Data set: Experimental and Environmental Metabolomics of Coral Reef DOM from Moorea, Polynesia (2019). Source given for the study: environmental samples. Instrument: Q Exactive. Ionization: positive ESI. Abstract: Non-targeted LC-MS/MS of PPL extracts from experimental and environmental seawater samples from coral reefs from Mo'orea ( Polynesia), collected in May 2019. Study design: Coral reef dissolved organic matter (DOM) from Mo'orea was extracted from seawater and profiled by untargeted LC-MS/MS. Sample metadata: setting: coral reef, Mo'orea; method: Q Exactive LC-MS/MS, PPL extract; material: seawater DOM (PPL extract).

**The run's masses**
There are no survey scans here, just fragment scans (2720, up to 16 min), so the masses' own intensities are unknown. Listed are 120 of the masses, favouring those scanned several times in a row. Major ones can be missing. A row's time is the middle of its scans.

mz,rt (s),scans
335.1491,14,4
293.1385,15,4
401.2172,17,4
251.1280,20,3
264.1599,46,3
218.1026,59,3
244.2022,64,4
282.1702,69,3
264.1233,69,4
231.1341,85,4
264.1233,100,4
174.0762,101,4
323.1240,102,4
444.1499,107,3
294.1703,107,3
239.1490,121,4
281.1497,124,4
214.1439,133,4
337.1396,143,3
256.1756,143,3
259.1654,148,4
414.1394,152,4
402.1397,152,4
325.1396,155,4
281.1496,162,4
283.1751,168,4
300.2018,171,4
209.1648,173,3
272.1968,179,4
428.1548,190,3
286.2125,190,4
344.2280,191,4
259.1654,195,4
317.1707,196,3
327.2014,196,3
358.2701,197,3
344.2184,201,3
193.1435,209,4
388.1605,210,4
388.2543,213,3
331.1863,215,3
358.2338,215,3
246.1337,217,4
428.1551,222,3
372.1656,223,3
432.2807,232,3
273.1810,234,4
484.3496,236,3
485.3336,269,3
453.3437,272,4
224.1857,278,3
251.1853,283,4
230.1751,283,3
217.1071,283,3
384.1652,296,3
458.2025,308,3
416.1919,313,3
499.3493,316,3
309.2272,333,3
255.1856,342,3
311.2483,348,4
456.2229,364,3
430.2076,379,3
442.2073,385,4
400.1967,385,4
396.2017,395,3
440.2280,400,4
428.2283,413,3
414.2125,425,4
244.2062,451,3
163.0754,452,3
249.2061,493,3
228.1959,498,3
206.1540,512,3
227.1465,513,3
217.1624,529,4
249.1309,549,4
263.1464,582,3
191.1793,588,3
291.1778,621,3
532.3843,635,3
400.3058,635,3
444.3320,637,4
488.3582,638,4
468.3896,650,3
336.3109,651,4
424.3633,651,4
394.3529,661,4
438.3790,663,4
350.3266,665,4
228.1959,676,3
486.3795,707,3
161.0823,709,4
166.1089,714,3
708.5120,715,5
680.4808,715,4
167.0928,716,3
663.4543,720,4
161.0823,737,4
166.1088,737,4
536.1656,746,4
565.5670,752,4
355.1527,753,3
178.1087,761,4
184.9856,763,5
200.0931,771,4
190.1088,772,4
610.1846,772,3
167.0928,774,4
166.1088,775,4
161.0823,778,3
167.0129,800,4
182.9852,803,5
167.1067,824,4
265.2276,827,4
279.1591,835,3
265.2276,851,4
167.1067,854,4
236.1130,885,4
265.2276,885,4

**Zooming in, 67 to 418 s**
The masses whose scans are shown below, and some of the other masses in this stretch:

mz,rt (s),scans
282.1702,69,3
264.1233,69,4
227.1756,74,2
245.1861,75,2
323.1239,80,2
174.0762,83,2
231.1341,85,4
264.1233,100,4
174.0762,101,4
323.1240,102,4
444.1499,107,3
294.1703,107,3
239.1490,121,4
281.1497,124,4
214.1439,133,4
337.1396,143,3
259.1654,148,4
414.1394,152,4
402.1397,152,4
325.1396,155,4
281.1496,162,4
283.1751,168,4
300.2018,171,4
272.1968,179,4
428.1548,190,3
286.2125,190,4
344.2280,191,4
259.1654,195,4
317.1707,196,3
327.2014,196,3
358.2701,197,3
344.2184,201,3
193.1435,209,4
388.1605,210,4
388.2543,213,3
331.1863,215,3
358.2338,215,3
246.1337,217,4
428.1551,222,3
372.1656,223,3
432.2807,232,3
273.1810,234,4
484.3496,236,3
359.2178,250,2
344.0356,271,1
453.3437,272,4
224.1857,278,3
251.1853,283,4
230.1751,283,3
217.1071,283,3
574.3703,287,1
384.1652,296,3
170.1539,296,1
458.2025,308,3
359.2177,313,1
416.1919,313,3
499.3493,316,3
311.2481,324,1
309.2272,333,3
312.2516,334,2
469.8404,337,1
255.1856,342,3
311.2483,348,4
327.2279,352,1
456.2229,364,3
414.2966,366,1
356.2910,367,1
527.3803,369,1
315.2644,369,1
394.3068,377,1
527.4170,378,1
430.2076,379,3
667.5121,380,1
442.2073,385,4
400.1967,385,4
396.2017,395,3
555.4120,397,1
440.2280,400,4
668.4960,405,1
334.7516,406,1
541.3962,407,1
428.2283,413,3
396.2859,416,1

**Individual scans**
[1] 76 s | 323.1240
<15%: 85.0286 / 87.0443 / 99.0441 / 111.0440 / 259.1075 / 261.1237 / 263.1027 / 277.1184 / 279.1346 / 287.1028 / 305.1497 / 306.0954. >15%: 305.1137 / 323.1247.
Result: Ion formula C15H19N2O6+; adduct and structure open.
Annotated peaks:
- 85.0286 C4H5O2+
- 87.0443 C4H7O2+
- 99.0441 C5H7O2+
- 111.0440 C6H7O2+
- 259.1075 C14H15N2O3+ (loss of CH2O2 + H2O)
- 261.1237 C14H17N2O3+ (loss of CH2O3)
- 263.1027 C13H15N2O4+ (loss of C2H4O2)
- 277.1184 C14H17N2O4+ (loss of CH2O2)
- 279.1346 C14H19N2O4+ (loss of CO2)
- 287.1028 C15H15N2O4+ (loss of 2 H2O)
- 305.1137 C15H17N2O5+ (loss of H2O)
- 323.1247 C15H19N2O6+ precursor

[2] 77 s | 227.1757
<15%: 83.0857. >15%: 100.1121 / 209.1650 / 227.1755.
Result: Ion formula C12H23N2O2+; adduct and structure open.
Annotated peaks:
- 83.0857 C6H11+
- 100.1121 C6H14N+
- 209.1650 C12H21N2O+ (loss of H2O)
- 227.1755 C12H23N2O2+ precursor

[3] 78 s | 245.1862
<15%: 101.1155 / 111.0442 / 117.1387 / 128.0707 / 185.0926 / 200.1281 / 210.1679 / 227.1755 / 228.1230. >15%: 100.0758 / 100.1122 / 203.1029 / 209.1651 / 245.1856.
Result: Likely formula C12H24N2O3 ([M+H]+, ion C12H25N2O3+).
Annotated peaks:
- 100.0758 C5H10NO+
- 100.1122 C6H14N+
- 111.0442 C6H7O2+
- 117.1387 C6H17N2+
- 128.0707 C6H10NO2+
- 200.1281 C10H18NO3+ (loss of C2H7N)
- 209.1651 C12H21N2O+ (loss of 2 H2O)
- 227.1755 C12H23N2O2+ (loss of H2O)
- 245.1856 C12H25N2O3+ precursor
Possible structures for C12H24N2O3 [M+H]+ (probability):
- 6-(6-aminohexylamino)-6-oxohexanoic acid, NCCCCCCNC(=O)CCCCC(=O)O (in silico), p=0.17
- other, p=0.83

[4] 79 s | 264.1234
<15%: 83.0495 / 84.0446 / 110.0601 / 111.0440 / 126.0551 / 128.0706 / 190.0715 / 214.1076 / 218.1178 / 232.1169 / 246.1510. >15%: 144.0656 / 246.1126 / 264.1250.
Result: Ion formula C14H18NO4+; adduct and structure open.
Annotated peaks:
- 83.0495 C5H7O+
- 84.0446 C4H6NO+
- 110.0601 C6H8NO+
- 111.0440 C6H7O2+
- 126.0551 C6H8NO2+
- 128.0706 C6H10NO2+
- 144.0656 C6H10NO3+
- 214.1076 C10H16NO4+ (loss of C4H2)
- 218.1178 C13H16NO2+ (loss of CH2O2)
- 246.1126 C14H16NO3+ (loss of H2O)
- 264.1250 C14H18NO4+ precursor

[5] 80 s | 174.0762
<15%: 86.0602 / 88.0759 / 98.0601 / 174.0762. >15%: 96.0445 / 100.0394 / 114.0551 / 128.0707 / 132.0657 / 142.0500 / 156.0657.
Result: Likely formula C7H11NO4 ([M+H]+, ion C7H12NO4+).
Annotated peaks:
- 86.0602 C4H8NO+ (loss of C3H4O3)
- 88.0759 C4H10NO+ (loss of C3H2O3)
- 96.0445 C5H6NO+ (loss of C2H6O3)
- 98.0601 C5H8NO+ (loss of C2H4O3)
- 100.0394 C4H6NO2+ (loss of C3H6O2)
- 114.0551 C5H8NO2+ (loss of C2H4O2)
- 128.0707 C6H10NO2+ (loss of CH2O2)
- 132.0657 C5H10NO3+ (loss of C2H2O)
- 142.0500 C6H8NO3+ (loss of CH4O)
- 156.0657 C7H10NO3+ (loss of H2O)
- 174.0762 C7H12NO4+ precursor

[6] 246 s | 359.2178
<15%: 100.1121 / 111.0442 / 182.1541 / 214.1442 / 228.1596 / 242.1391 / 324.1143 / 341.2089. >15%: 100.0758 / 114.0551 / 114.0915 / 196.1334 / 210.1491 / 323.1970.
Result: Likely formula C17H30N2O6 ([M+H]+, ion C17H31N2O6+). A better scan would help confirm this.
Annotated peaks:
- 100.0758 C5H10NO+
- 100.1121 C6H14N+
- 111.0442 C6H7O2+
- 114.0551 C5H8NO2+
- 114.0915 C6H12NO+
- 182.1541 C11H20NO+
- 196.1334 C11H18NO2+
- 210.1491 C12H20NO2+
- 214.1442 C11H20NO3+
- 228.1596 C12H22NO3+
- 242.1391 C12H20NO4+
- 323.1970 C17H27N2O4+ (loss of 2 H2O)
Possible structures for C17H30N2O6 [M+H]+ (probability):
- O=C(O)CCCCCNC(=O)CCCCC(=O)NCCCCC(=O)O (in silico), p=0.13
- other, p=0.87

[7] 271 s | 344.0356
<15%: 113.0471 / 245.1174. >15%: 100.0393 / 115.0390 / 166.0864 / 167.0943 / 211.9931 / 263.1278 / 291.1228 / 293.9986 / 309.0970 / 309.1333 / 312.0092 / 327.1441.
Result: Precursor loses CH4O to 312.0092, C5H8O4 to 211.9931. Low-mass fragments fit 115.0390 C5H7O3+, 100.0393 C4H6NO2+. Tentative formulas, best first: C14H15ClNO5S+, score 0.34.

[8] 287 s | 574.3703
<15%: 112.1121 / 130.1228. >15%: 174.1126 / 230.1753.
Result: Tentative formulas, best first: C28H52N3O9+, score 0.76. Under C28H52N3O9+: fragments: 230.1753 C12H24NO3+, 174.1126 C8H16NO3+, 130.1228 C7H16NO+, 112.1121 C7H14N+.

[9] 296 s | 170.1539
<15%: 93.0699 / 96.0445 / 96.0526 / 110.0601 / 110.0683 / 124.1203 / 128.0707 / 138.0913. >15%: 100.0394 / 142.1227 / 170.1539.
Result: Ion formula C10H20NO+; adduct and structure open. A better scan would help confirm this.

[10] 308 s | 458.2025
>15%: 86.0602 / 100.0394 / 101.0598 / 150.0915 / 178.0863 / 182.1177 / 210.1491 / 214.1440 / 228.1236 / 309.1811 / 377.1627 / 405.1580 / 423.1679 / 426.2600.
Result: Ion formula C21H32NO10+; adduct and structure open.
Annotated peaks:
- 101.0598 C5H9O2+
- 150.0915 C9H12NO+
- 178.0863 C10H12NO2+
- 182.1177 C10H16NO2+
- 210.1491 C12H20NO2+
- 214.1440 C11H20NO3+
- 228.1236 C11H18NO4+

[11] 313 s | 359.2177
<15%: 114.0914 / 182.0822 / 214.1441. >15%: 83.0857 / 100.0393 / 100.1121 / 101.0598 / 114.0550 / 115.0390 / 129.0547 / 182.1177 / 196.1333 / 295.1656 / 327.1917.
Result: Likely formula C17H30N2O6 ([M+H]+, ion C17H31N2O6+). A better scan would help confirm this.
Annotated peaks:
- 83.0857 C6H11+
- 100.0393 C4H6NO2+
- 100.1121 C6H14N+
- 101.0598 C5H9O2+
- 114.0550 C5H8NO2+
- 114.0914 C6H12NO+
- 115.0390 C5H7O3+
- 129.0547 C6H9O3+
- 182.0822 C9H12NO3+
- 182.1177 C10H16NO2+
- 196.1333 C11H18NO2+
- 214.1441 C11H20NO3+
- 295.1656 C15H23N2O4+
- 327.1917 C16H27N2O5+ (loss of CH4O)

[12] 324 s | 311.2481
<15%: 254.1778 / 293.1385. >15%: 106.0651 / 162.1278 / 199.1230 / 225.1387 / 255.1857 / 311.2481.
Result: Tentatively N-butan-2-yl-4-[[4-(butan-2-ylamino)phenyl]methyl]aniline, CCC(C)Nc1ccc(Cc2ccc(NC(C)CC)cc2)cc1 (C21H30N2, [M+H]+).
Annotated peaks:
- 106.0651 C7H8N+
- 162.1278 C11H16N+
- 199.1230 C13H15N2+
- 225.1387 C15H17N2+ (loss of C6H14)
- 255.1857 C17H23N2+ (loss of C4H8)
- 311.2481 C21H31N2+ precursor
Possible structures for C21H30N2 [M+H]+ (probability):
- N-butan-2-yl-4-[[4-(butan-2-ylamino)phenyl]methyl]aniline, CCC(C)Nc1ccc(Cc2ccc(NC(C)CC)cc2)cc1, p=0.67
- 4-[(4-amino-3-butan-2-ylphenyl)methyl]-2-butan-2-ylaniline, CCC(C)c1cc(Cc2ccc(N)c(C(C)CC)c2)ccc1N, p=0.04
- other, p=0.29

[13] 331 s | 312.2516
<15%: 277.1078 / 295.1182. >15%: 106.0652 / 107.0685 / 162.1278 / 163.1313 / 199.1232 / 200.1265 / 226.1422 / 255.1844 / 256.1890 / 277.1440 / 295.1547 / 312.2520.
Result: Ion formula probably C16H35NNaO3+. Another ion of the same compound would help confirm this.

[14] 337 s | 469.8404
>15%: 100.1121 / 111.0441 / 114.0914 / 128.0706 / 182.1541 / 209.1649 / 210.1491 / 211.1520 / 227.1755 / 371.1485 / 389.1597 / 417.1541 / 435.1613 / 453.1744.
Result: Low-mass fragments fit 128.0706 C6H10NO2+, 114.0914 C6H12NO+, 111.0441 C6H7O2+, 100.1121 C6H14N+.

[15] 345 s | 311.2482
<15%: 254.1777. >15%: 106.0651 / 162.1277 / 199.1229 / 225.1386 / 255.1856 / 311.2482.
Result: Ion formula C21H31N2+; adduct and structure open. Likely class: Benzene and substituted derivatives.
Annotated peaks:
- 106.0651 C7H8N+
- 162.1277 C11H16N+
- 199.1229 C13H15N2+
- 225.1386 C15H17N2+ (loss of C6H14)
- 255.1856 C17H23N2+ (loss of C4H8)
- 311.2482 C21H31N2+ precursor

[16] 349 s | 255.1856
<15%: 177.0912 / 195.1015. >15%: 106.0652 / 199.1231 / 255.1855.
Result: Likely formula C17H22N2 ([M+H]+, ion C17H23N2+).
Annotated peaks:
- 106.0652 C7H8N+
- 199.1231 C13H15N2+ (loss of C4H8)
- 255.1855 C17H23N2+ precursor

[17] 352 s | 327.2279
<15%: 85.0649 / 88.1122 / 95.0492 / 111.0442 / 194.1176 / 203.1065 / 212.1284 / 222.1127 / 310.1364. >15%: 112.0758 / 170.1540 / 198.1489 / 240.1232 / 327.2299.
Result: Ion formula C17H31N2O4+; adduct and structure open.
Annotated peaks:
- 85.0649 C5H9O+
- 88.1122 C5H14N+
- 95.0492 C6H7O+
- 111.0442 C6H7O2+
- 112.0758 C6H10NO+
- 170.1540 C10H20NO+
- 194.1176 C11H16NO2+
- 198.1489 C11H20NO2+
- 212.1284 C11H18NO3+
- 240.1232 C12H18NO4+ (loss of C5H13N)
- 327.2299 C17H31N2O4+ precursor

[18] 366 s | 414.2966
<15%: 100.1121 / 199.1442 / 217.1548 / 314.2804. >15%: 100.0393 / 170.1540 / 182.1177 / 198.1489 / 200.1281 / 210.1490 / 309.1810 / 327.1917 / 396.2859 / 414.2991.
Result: Likely formula C21H39N3O5 ([M+H]+, ion C21H40N3O5+).
Annotated peaks:
- 100.0393 C4H6NO2+
- 100.1121 C6H14N+
- 170.1540 C10H20NO+
- 182.1177 C10H16NO2+
- 198.1489 C11H20NO2+
- 199.1442 C10H19N2O2+
- 200.1281 C10H18NO3+
- 210.1490 C12H20NO2+
- 217.1548 C10H21N2O3+
- 314.2804 C17H36N3O2+
- 327.1917 C16H27N2O5+ (loss of C5H13N)
- 396.2859 C21H38N3O4+ (loss of H2O)
- 414.2991 C21H40N3O5+ precursor

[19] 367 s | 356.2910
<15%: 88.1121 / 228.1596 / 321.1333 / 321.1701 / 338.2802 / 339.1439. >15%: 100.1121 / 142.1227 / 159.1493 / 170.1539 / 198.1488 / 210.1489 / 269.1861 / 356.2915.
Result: Likely formula C19H37N3O3 ([M+H]+, ion C19H38N3O3+).
Annotated peaks:
- 88.1121 C5H14N+
- 100.1121 C6H14N+
- 142.1227 C8H16NO+
- 159.1493 C8H19N2O+
- 170.1539 C10H20NO+
- 198.1488 C11H20NO2+
- 210.1489 C12H20NO2+
- 228.1596 C12H22NO3+
- 269.1861 C14H25N2O3+ (loss of C5H13N)
- 338.2802 C19H36N3O2+ (loss of H2O)
- 356.2915 C19H38N3O3+ precursor

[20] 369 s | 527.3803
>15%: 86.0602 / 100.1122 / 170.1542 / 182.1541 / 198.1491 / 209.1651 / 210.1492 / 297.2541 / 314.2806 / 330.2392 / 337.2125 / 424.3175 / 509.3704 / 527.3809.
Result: Likely formula C27H50N4O6 ([M+H]+, ion C27H51N4O6+).
Annotated peaks:
- 86.0602 C4H8NO+
- 100.1122 C6H14N+
- 170.1542 C10H20NO+
- 182.1541 C11H20NO+
- 198.1491 C11H20NO2+
- 209.1651 C12H21N2O+
- 210.1492 C12H20NO2+
- 297.2541 C17H33N2O2+
- 314.2806 C17H36N3O2+
- 330.2392 C16H32N3O4+
- 337.2125 C18H29N2O4+
- 424.3175 C23H42N3O4+
- 509.3704 C27H49N4O5+ (loss of H2O)
- 527.3809 C27H51N4O6+ precursor

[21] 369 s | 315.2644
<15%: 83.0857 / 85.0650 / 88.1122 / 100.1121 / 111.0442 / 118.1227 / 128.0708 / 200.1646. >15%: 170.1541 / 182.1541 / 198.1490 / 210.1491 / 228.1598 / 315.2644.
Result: Likely formula C17H34N2O3 ([M+H]+, ion C17H35N2O3+).
Annotated peaks:
- 83.0857 C6H11+
- 85.0650 C5H9O+
- 88.1122 C5H14N+
- 100.1121 C6H14N+
- 111.0442 C6H7O2+
- 118.1227 C6H16NO+
- 128.0708 C6H10NO2+
- 170.1541 C10H20NO+
- 182.1541 C11H20NO+
- 198.1490 C11H20NO2+
- 200.1646 C11H22NO2+
- 228.1598 C12H22NO3+ (loss of C5H13N)
- 315.2644 C17H35N2O3+ precursor
Possible structures for C17H34N2O3 [M+H]+ (probability):
- CCCCCNC(=O)CCCCC(=O)NCCCCCCO (in silico), p=0.17
- other, p=0.83

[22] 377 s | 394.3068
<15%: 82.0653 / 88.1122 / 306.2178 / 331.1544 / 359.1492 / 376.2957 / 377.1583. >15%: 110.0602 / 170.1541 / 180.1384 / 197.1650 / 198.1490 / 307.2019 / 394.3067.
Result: Ion formula C22H40N3O3+; adduct and structure open.
Annotated peaks:
- 82.0653 C5H8N+
- 88.1122 C5H14N+
- 110.0602 C6H8NO+
- 170.1541 C10H20NO+
- 180.1384 C11H18NO+
- 197.1650 C11H21N2O+
- 198.1490 C11H20NO2+
- 306.2178 C17H28N3O2+ (loss of C5H12O)
- 307.2019 C17H27N2O3+ (loss of C5H13N)
- 376.2957 C22H38N3O2+ (loss of H2O)
- 394.3067 C22H40N3O3+ precursor

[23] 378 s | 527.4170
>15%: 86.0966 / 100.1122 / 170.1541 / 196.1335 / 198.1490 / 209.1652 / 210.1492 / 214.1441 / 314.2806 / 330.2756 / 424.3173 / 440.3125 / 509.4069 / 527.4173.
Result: Likely formula C28H54N4O5 ([M+H]+, ion C28H55N4O5+).
Annotated peaks:
- 86.0966 C5H12N+
- 100.1122 C6H14N+
- 170.1541 C10H20NO+
- 196.1335 C11H18NO2+
- 198.1490 C11H20NO2+
- 209.1652 C12H21N2O+
- 210.1492 C12H20NO2+
- 214.1441 C11H20NO3+
- 314.2806 C17H36N3O2+
- 330.2756 C17H36N3O3+
- 424.3173 C23H42N3O4+
- 440.3125 C23H42N3O5+ (loss of C5H13N)
- 509.4069 C28H53N4O4+ (loss of H2O)
- 527.4173 C28H55N4O5+ precursor

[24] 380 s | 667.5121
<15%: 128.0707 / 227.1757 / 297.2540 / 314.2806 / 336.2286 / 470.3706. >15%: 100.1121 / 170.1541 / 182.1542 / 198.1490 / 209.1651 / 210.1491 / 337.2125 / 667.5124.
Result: Likely formula C35H66N6O6 ([M+H]+, ion C35H67N6O6+).
Annotated peaks:
- 100.1121 C6H14N+
- 128.0707 C6H10NO2+
- 170.1541 C10H20NO+
- 182.1542 C11H20NO+
- 198.1490 C11H20NO2+
- 209.1651 C12H21N2O+
- 210.1491 C12H20NO2+
- 227.1757 C12H23N2O2+
- 297.2540 C17H33N2O2+
- 314.2806 C17H36N3O2+
- 336.2286 C18H30N3O3+
- 337.2125 C18H29N2O4+
- 470.3706 C24H48N5O4+
- 667.5124 C35H67N6O6+ precursor

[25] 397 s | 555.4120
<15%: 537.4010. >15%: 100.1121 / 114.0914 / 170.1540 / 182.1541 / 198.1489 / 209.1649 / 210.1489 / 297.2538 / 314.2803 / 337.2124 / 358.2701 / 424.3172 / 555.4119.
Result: Likely formula C29H54N4O6 ([M+H]+, ion C29H55N4O6+).
Annotated peaks:
- 100.1121 C6H14N+
- 114.0914 C6H12NO+
- 170.1540 C10H20NO+
- 182.1541 C11H20NO+
- 198.1489 C11H20NO2+
- 209.1649 C12H21N2O+
- 210.1489 C12H20NO2+
- 297.2538 C17H33N2O2+
- 314.2803 C17H36N3O2+
- 337.2124 C18H29N2O4+
- 358.2701 C18H36N3O4+
- 424.3172 C23H42N3O4+
- 537.4010 C29H53N4O5+ (loss of H2O)
- 555.4119 C29H55N4O6+ precursor

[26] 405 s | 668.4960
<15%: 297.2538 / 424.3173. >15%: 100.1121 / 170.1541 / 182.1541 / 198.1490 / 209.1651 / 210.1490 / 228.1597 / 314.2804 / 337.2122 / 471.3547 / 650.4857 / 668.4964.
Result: Likely formula C35H65N5O7 ([M+H]+, ion C35H66N5O7+).
Annotated peaks:
- 100.1121 C6H14N+
- 170.1541 C10H20NO+
- 182.1541 C11H20NO+
- 198.1490 C11H20NO2+
- 209.1651 C12H21N2O+
- 210.1490 C12H20NO2+
- 228.1597 C12H22NO3+
- 297.2538 C17H33N2O2+
- 314.2804 C17H36N3O2+
- 337.2122 C18H29N2O4+
- 424.3173 C23H42N3O4+
- 471.3547 C24H47N4O5+
- 650.4857 C35H64N5O6+ (loss of H2O)
- 668.4964 C35H66N5O7+ precursor

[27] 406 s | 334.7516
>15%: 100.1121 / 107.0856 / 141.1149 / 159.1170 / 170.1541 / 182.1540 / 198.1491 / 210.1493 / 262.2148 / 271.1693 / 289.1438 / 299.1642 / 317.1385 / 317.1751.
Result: Low-mass fragments fit 107.0856 C8H11+, 100.1121 C6H14N+.

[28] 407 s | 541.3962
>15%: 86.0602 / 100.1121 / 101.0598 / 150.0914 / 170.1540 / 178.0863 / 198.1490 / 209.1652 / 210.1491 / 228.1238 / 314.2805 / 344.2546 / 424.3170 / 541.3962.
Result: Likely formula C28H52N4O6 ([M+H]+, ion C28H53N4O6+).
Annotated peaks:
- 86.0602 C4H8NO+
- 100.1121 C6H14N+
- 101.0598 C5H9O2+
- 150.0914 C9H12NO+
- 170.1540 C10H20NO+
- 178.0863 C10H12NO2+
- 198.1490 C11H20NO2+
- 209.1652 C12H21N2O+
- 210.1491 C12H20NO2+
- 228.1238 C11H18NO4+
- 314.2805 C17H36N3O2+
- 344.2546 C17H34N3O4+
- 424.3170 C23H42N3O4+
- 541.3962 C28H53N4O6+ precursor

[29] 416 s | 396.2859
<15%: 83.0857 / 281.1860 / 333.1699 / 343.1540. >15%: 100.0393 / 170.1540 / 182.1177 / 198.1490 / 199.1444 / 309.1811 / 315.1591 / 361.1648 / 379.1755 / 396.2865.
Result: Ion formula C21H38N3O4+; adduct and structure open.
Annotated peaks:
- 83.0857 C6H11+
- 100.0393 C4H6NO2+
- 170.1540 C10H20NO+
- 182.1177 C10H16NO2+
- 198.1490 C11H20NO2+
- 199.1444 C10H19N2O2+
- 281.1860 C15H25N2O3+
- 309.1811 C16H25N2O4+ (loss of C5H13N)
- 396.2865 C21H38N3O4+ precursor

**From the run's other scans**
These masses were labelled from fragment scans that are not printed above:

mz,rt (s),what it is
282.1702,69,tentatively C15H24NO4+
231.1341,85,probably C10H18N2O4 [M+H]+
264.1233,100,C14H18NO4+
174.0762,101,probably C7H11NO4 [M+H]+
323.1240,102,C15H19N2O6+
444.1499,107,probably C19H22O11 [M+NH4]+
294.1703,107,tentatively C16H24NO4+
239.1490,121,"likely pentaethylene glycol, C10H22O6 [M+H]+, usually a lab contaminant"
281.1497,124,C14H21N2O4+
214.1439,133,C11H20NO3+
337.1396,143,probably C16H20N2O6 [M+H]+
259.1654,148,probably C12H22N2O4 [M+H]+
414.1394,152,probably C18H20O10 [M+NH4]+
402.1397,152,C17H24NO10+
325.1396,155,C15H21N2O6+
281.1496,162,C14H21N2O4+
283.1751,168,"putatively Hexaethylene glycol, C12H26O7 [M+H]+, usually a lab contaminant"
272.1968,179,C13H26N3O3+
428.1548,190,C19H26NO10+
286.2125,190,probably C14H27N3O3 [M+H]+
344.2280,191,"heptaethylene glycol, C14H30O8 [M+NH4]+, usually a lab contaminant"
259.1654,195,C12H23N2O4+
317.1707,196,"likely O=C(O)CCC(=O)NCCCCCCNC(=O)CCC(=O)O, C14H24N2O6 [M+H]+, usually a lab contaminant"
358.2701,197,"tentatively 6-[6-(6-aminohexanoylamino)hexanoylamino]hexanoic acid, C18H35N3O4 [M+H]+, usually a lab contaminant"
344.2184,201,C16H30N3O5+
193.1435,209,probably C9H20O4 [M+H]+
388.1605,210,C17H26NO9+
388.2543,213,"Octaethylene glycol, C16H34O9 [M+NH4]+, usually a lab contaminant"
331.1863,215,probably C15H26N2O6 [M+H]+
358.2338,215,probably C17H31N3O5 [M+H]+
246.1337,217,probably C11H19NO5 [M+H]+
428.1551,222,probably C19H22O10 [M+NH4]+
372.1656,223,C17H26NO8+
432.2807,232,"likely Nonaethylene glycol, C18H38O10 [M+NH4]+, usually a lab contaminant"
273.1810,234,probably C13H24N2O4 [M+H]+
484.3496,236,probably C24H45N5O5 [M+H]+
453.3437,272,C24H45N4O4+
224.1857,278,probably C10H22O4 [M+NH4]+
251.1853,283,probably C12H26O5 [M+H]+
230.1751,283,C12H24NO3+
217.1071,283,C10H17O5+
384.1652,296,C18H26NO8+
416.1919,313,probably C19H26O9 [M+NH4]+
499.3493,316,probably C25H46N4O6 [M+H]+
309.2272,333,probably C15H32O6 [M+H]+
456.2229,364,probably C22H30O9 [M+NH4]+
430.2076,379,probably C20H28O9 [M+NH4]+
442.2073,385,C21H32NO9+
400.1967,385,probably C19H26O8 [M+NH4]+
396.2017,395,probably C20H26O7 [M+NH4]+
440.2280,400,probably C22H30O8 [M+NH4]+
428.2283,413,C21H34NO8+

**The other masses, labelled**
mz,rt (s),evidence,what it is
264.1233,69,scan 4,C14H18NO4+
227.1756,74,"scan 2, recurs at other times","C12H23N2O2+ (perhaps background, or a peak's tail)"
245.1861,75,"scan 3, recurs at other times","probably C12H24N2O3 [M+H]+ (perhaps background, or a peak's tail)"
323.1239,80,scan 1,C15H19N2O6+
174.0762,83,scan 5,probably C7H11NO4 [M+H]+
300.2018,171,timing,"probably [M+NH4]+ of the molecule that gives 283.1751 (putatively Hexaethylene glycol), usually a lab contaminant"
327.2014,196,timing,"probably [M+H]+ of the molecule that gives 344.2280 (heptaethylene glycol), usually a lab contaminant"
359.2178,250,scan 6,probably C17H30N2O6 [M+H]+
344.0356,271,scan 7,unknown
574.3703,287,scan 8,unknown
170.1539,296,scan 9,probably C10H20NO+
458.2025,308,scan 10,C21H32NO10+
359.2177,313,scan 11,probably C17H30N2O6 [M+H]+
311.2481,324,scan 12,"tentatively N-butan-2-yl-4-[[4-(butan-2-ylamino)phenyl]methyl]aniline, C21H30N2 [M+H]+, usually a lab contaminant"
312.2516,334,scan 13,tentatively C16H35NNaO3+
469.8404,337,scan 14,unknown
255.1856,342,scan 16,probably C17H22N2 [M+H]+
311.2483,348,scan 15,C21H31N2+
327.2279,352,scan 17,C17H31N2O4+
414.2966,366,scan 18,probably C21H39N3O5 [M+H]+
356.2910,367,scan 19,probably C19H37N3O3 [M+H]+
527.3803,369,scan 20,probably C27H50N4O6 [M+H]+
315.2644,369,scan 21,probably C17H34N2O3 [M+H]+
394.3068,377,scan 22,C22H40N3O3+
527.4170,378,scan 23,probably C28H54N4O5 [M+H]+
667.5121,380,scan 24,probably C35H66N6O6 [M+H]+
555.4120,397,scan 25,probably C29H54N4O6 [M+H]+
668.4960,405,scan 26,probably C35H65N5O7 [M+H]+
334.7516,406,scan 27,unknown
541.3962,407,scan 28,probably C28H52N4O6 [M+H]+
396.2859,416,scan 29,C21H38N3O4+

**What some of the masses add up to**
- At 168 s, 2 masses probably come from one molecule, putatively Hexaethylene glycol (C12H26O7), usually a lab contaminant: 283.1751 [M+H]+ and 300.2018 [M+NH4]+.
- At 191 s, 2 masses probably come from one molecule, heptaethylene glycol (C14H30O8), usually a lab contaminant: 344.2280 [M+NH4]+ and 327.2014 [M+H]+.